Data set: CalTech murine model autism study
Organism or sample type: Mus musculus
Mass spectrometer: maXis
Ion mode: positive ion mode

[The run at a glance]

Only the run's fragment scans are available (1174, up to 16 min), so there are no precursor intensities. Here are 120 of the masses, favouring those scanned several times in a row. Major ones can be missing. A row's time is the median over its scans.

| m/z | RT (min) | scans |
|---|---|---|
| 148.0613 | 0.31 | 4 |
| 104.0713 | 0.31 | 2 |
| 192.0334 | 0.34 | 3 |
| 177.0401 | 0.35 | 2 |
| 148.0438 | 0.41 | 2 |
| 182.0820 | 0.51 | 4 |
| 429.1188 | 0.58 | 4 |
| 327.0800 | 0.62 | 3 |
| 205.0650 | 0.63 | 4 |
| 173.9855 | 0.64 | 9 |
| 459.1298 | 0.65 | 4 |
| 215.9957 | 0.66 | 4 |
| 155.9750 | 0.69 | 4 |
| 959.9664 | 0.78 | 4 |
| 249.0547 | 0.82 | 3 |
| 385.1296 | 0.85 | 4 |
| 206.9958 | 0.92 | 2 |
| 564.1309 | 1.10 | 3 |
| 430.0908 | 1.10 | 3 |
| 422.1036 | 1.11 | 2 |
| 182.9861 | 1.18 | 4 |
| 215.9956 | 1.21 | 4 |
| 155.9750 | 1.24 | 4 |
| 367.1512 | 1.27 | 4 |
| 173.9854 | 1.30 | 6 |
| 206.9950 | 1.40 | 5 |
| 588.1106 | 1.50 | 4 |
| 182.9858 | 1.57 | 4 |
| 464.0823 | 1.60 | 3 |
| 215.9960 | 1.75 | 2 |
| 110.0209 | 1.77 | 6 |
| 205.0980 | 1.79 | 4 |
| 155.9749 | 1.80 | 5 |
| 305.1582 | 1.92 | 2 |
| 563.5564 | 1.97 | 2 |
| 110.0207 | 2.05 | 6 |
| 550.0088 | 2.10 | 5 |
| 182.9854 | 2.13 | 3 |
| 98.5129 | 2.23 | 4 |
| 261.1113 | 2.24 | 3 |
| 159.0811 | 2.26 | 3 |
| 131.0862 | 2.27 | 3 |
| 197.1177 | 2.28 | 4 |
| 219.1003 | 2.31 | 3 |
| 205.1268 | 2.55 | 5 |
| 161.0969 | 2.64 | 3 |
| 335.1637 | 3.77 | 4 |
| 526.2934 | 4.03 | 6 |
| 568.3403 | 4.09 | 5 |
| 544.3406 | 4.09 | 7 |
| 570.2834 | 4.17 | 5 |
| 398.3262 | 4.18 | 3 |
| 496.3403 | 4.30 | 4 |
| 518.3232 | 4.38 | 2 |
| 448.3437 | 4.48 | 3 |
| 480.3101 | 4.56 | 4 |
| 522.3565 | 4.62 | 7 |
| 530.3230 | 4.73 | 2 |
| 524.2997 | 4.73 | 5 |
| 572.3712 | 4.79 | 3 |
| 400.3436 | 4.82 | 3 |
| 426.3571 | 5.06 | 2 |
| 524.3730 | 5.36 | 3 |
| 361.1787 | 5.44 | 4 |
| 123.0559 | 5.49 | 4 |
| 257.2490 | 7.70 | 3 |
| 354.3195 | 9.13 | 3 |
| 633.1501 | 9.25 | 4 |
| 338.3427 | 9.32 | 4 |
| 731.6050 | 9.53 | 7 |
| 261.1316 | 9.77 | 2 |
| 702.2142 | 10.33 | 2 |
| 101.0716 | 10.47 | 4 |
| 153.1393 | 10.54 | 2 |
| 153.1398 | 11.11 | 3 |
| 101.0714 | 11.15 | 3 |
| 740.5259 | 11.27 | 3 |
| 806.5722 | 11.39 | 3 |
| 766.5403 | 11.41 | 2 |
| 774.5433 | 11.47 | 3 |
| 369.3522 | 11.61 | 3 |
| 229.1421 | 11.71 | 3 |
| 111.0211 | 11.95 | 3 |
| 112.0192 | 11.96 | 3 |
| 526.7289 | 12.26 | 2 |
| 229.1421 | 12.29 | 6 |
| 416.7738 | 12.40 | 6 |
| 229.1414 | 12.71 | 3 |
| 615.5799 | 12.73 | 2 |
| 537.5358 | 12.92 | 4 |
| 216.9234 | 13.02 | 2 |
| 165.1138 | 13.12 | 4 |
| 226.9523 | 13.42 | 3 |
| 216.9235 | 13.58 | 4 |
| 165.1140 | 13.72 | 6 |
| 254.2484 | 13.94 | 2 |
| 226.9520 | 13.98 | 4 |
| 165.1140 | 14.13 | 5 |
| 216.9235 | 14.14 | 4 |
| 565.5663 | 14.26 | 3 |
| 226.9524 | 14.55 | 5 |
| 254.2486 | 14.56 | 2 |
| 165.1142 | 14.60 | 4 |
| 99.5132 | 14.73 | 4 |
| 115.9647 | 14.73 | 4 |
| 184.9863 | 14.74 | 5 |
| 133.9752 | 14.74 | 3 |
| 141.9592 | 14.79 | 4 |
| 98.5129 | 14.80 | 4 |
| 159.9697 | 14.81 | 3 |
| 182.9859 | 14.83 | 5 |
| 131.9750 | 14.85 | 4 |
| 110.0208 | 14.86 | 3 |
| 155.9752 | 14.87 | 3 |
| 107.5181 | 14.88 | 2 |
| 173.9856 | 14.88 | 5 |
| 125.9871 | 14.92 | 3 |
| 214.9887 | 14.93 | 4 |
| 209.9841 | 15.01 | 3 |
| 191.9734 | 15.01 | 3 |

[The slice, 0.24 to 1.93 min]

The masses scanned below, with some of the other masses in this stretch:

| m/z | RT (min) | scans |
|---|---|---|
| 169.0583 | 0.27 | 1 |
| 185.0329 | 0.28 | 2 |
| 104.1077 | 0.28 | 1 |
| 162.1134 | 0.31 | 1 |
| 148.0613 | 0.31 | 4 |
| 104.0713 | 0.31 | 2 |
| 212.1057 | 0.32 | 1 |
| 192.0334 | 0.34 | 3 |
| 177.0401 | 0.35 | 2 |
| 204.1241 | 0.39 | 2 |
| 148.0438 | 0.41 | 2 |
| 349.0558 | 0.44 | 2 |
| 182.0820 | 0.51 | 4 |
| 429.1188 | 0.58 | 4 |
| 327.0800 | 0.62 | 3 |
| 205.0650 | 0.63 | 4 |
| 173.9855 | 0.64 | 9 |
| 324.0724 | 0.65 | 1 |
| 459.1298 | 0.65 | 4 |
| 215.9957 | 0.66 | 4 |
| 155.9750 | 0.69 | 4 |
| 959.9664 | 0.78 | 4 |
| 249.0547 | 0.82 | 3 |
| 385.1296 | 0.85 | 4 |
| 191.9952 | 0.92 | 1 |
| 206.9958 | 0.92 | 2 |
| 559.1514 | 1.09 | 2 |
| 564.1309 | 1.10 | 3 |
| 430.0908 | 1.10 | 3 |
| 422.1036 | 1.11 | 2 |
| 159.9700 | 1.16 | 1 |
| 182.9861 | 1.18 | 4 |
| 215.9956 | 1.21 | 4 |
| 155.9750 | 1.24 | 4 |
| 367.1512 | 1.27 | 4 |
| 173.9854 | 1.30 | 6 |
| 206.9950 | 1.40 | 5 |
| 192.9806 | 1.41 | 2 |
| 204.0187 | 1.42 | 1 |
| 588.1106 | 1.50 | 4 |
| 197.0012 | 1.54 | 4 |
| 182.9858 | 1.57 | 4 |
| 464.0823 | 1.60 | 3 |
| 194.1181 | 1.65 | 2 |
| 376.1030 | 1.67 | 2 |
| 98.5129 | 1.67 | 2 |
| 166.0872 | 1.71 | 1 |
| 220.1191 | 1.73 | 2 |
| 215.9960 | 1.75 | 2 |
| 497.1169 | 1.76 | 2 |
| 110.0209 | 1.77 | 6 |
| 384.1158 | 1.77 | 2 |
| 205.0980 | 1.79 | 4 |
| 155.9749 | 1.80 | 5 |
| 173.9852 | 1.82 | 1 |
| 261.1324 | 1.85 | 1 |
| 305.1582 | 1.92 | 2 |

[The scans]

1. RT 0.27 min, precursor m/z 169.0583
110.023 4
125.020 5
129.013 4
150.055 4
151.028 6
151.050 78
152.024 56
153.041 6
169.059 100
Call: The ion is C5H10N2NaO3+. A better scan would help confirm this.

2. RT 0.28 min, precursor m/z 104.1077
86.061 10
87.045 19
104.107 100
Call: Best ion formula, uncertain: C5H14NO+. A better scan would help confirm this.

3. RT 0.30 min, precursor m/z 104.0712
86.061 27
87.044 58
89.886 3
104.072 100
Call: The ion is C4H10NO2+. Confidence 1.00.
Annotated peaks: 104.072 = precursor; 87.044 = C4H7O2+; 86.061 = C4H8NO+

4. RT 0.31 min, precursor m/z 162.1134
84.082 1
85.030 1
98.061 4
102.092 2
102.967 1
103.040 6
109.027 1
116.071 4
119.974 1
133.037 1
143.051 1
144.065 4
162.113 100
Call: Best ion formula, uncertain: C7H16NO3+. A better scan would help confirm this.

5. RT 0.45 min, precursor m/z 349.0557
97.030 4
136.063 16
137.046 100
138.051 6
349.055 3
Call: Tentatively Inosine-5'-monophosphate, O=c1nc[nH]c2c1ncn2C1OC(COP(=O)(O)O)C(O)C1O (C10H13N4O8P, [M+H]+). Confidence 0.68. Likely class: Purine nucleotides.
Chance of each structure for C10H13N4O8P [M+H]+: Inosine-5'-monophosphate, O=c1nc[nH]c2c1ncn2C1OC(COP(=O)(O)O)C(O)C1O (68%); none of these (32%)

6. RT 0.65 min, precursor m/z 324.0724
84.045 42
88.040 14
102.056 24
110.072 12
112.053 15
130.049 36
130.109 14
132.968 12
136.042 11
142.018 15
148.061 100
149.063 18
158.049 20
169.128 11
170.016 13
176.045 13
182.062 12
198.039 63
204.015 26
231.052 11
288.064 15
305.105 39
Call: Unassigned.

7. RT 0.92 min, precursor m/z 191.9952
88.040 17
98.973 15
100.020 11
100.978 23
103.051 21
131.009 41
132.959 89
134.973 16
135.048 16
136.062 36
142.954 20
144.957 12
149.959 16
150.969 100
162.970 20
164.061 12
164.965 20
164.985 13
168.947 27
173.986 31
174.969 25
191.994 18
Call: Best ion formula, uncertain: C5H6NO5S+. Another ion of the same compound would help confirm this.

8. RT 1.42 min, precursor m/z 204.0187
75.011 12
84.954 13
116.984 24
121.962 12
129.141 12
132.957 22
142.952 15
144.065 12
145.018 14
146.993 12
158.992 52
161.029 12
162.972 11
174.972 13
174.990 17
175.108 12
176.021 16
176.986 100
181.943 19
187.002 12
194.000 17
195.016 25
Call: Unknown.

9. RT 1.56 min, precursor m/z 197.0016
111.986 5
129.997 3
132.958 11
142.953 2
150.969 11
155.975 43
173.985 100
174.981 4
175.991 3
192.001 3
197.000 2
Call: Reads as inorganic or metal-containing ion. Confidence 0.80.

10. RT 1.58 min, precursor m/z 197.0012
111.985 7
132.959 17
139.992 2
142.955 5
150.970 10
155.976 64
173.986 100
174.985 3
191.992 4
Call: Reads as inorganic or metal-containing ion. Confidence 0.80.

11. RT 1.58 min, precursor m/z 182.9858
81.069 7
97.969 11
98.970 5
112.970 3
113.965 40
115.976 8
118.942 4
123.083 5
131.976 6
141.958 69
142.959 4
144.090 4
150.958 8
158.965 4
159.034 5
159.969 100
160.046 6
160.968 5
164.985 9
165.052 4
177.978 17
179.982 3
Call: Reads as inorganic or metal-containing ion. Confidence 0.80.

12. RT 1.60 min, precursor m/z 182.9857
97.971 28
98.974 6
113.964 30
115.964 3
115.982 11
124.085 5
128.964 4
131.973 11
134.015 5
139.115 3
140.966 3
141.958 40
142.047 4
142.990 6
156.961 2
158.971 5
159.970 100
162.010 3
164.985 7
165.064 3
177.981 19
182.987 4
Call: Reads as inorganic or metal-containing ion. Confidence 0.80.

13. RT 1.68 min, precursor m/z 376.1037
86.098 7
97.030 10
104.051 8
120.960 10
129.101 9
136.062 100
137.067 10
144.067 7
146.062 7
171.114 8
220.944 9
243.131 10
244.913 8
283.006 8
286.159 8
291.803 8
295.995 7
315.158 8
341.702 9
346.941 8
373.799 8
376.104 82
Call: Best ion formula, uncertain: C12H19N5O7P+. A better scan would help confirm this. Confidence 0.73.
Annotated peaks: 376.104 = precursor; 136.062 = C5H6N5+
Chance of each structure for C12H18N5O7P [M+H]+: CCOP(=O)(O)OCC1OC(n2cnc3c(N)ncnc32)C(O)C1O (23%); COP(=O)(OC)OCC1OC(n2cnc3c(N)ncnc32)C(O)C1O (3%); CCOC1C(O)C(COP(=O)(O)O)OC1n1cnc2c(N)ncnc21 (3%); none of these (71%)

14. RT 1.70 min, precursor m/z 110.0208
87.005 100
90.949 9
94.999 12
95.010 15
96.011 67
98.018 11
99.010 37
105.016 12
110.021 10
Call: Reads as inorganic or metal-containing ion. A better scan would help confirm this. Confidence 0.90.

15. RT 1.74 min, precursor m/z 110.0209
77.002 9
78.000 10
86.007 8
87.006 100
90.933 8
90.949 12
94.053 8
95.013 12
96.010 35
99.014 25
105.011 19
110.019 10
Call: Reads as inorganic or metal-containing ion. A better scan would help confirm this. Confidence 0.90.

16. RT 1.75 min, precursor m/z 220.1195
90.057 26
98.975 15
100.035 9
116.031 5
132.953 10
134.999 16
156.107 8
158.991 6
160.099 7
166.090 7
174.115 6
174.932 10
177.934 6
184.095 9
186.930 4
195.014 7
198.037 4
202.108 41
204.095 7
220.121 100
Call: Neutral losses: H2O to 202.108, C2H4O2 to 160.099.

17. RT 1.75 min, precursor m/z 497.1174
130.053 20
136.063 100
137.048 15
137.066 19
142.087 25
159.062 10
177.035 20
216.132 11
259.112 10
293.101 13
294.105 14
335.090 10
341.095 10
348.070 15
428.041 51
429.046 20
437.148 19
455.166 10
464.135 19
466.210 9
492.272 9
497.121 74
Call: Best ion formula, uncertain: C18H22N6O9P+. Confidence 0.65. Likely class: Purine nucleotides.
Annotated peaks: 497.121 = precursor; 142.087 = C7H12NO2+
Chance of each structure for C18H21N6O9P [M+H]+: 2-Amino-3-hydroxy-4-methylbenzoyl-AMP, Cc1ccc(C(=O)OP(=O)(O)OCC2OC(n3cnc4c(N)ncnc43)C(O)C2O)c(N)c1O (38%); Cc1ncc(COP(=O)(O)OC2C(CO)OC(n3cnc4c(N)ncnc43)C2O)c(C=O)c1O (4%); none of these (58%)

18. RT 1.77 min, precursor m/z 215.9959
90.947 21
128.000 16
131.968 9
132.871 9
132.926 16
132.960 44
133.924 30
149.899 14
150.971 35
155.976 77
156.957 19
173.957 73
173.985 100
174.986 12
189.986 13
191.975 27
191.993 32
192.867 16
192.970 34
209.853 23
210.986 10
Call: Reads as inorganic or metal-containing ion. A better scan would help confirm this. Confidence 0.76.

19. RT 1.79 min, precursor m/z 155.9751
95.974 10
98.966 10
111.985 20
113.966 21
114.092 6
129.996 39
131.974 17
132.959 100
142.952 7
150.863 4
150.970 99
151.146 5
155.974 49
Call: Reads as inorganic or metal-containing ion. Confidence 0.80.

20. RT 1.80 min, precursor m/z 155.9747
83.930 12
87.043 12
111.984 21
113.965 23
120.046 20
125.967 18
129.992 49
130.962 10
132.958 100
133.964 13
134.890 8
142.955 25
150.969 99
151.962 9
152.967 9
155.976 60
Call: Reads as inorganic or metal-containing ion. Confidence 0.80.

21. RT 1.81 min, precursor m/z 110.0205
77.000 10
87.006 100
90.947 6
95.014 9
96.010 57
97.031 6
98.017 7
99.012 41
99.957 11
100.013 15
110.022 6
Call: Reads as inorganic or metal-containing ion. A better scan would help confirm this. Confidence 0.90.

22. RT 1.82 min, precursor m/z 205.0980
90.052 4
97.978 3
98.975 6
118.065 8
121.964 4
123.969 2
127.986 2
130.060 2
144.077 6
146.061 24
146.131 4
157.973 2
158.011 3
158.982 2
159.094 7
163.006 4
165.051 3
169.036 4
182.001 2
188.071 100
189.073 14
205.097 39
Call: Likely Tryptophan, NC(Cc1c[nH]c2ccccc12)C(=O)O (C11H12N2O2, [M+H]+). A better scan would help confirm this. Confidence 0.70.
Annotated peaks: 205.097 = precursor; 188.071 = C11H10NO2+; 146.061 = C9H8NO+; 118.065 = C8H8N+ from *c1c[nH]c2ccccc12
Chance of each structure for C11H12N2O2 [M+H]+: Tryptophan, NC(Cc1c[nH]c2ccccc12)C(=O)O (70%); none of these (30%)

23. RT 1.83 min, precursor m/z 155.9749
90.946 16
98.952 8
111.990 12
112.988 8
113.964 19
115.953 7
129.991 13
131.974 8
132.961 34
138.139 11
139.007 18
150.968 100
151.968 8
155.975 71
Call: Reads as inorganic or metal-containing ion. Confidence 0.80.

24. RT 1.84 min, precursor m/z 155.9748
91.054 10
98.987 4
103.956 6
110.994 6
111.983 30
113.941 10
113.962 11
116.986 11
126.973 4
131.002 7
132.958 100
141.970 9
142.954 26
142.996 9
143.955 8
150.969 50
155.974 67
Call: Reads as inorganic or metal-containing ion. Confidence 0.80.

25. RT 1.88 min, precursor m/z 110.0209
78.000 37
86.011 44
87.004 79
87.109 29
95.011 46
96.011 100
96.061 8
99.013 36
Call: Reads as inorganic or metal-containing ion. A better scan would help confirm this. Confidence 0.90.

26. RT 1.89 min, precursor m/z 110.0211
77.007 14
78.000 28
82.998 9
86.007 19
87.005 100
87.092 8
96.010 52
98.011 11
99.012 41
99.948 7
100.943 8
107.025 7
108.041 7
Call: Reads as inorganic or metal-containing ion. A better scan would help confirm this. Confidence 0.90.

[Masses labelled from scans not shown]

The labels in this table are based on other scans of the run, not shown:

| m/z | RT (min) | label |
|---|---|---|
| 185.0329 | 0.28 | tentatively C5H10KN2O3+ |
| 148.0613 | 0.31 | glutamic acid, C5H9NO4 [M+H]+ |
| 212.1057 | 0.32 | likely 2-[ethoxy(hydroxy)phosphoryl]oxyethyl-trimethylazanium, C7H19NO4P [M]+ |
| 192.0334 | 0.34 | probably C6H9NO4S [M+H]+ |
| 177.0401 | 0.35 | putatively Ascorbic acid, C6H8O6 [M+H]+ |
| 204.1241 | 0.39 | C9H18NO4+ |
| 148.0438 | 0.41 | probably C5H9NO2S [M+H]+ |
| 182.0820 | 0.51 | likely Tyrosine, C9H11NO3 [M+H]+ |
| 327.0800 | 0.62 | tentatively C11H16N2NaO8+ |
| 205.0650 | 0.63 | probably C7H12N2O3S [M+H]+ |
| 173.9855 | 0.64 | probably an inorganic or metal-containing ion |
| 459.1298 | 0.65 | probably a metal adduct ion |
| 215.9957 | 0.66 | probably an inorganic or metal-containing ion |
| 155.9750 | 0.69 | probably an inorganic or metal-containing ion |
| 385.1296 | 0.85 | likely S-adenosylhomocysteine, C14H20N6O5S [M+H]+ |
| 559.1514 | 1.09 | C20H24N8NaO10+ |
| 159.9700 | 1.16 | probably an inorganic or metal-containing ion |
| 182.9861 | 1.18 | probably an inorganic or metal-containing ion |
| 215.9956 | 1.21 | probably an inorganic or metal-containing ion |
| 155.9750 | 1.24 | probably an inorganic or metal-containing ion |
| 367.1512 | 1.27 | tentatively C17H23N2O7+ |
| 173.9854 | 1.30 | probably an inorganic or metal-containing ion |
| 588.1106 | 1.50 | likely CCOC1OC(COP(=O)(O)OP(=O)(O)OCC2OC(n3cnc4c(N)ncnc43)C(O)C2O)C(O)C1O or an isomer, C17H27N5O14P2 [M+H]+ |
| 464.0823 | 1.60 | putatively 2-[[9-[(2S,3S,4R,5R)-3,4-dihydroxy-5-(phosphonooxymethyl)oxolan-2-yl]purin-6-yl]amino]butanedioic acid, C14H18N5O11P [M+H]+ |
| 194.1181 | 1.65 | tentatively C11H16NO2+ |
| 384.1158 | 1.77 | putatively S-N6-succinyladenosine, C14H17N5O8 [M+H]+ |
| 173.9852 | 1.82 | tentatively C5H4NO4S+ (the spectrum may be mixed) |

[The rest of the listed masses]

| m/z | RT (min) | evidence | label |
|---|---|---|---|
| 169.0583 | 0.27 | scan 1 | probably C5H10N2NaO3+ |
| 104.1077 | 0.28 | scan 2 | tentatively C5H14NO+ |
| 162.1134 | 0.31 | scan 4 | tentatively C7H16NO3+ |
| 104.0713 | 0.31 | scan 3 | C4H10NO2+ |
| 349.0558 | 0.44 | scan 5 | tentatively Inosine-5'-monophosphate, C10H13N4O8P [M+H]+ |
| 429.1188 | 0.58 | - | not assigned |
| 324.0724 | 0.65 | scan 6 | not assigned |
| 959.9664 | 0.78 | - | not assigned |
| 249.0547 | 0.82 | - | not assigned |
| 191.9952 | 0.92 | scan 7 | tentatively C5H6NO5S+ |
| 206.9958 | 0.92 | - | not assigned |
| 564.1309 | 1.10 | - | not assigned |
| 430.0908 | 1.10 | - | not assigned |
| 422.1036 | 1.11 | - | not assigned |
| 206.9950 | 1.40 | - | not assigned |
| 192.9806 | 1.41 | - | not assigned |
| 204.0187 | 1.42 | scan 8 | not assigned |
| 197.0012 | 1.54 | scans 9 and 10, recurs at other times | probably an inorganic or metal-containing ion (perhaps background, or a peak's tail) |
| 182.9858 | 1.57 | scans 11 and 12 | probably an inorganic or metal-containing ion |
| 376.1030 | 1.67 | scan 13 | tentatively C12H19N5O7P+ |
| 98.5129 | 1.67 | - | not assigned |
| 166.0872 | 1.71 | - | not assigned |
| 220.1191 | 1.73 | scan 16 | not assigned |
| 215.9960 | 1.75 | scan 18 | probably an inorganic or metal-containing ion |
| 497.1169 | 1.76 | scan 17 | tentatively C18H22N6O9P+ |
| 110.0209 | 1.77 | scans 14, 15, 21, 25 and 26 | probably an inorganic or metal-containing ion |
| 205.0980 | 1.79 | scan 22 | likely Tryptophan, C11H12N2O2 [M+H]+ |
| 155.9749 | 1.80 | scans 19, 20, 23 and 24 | probably an inorganic or metal-containing ion |
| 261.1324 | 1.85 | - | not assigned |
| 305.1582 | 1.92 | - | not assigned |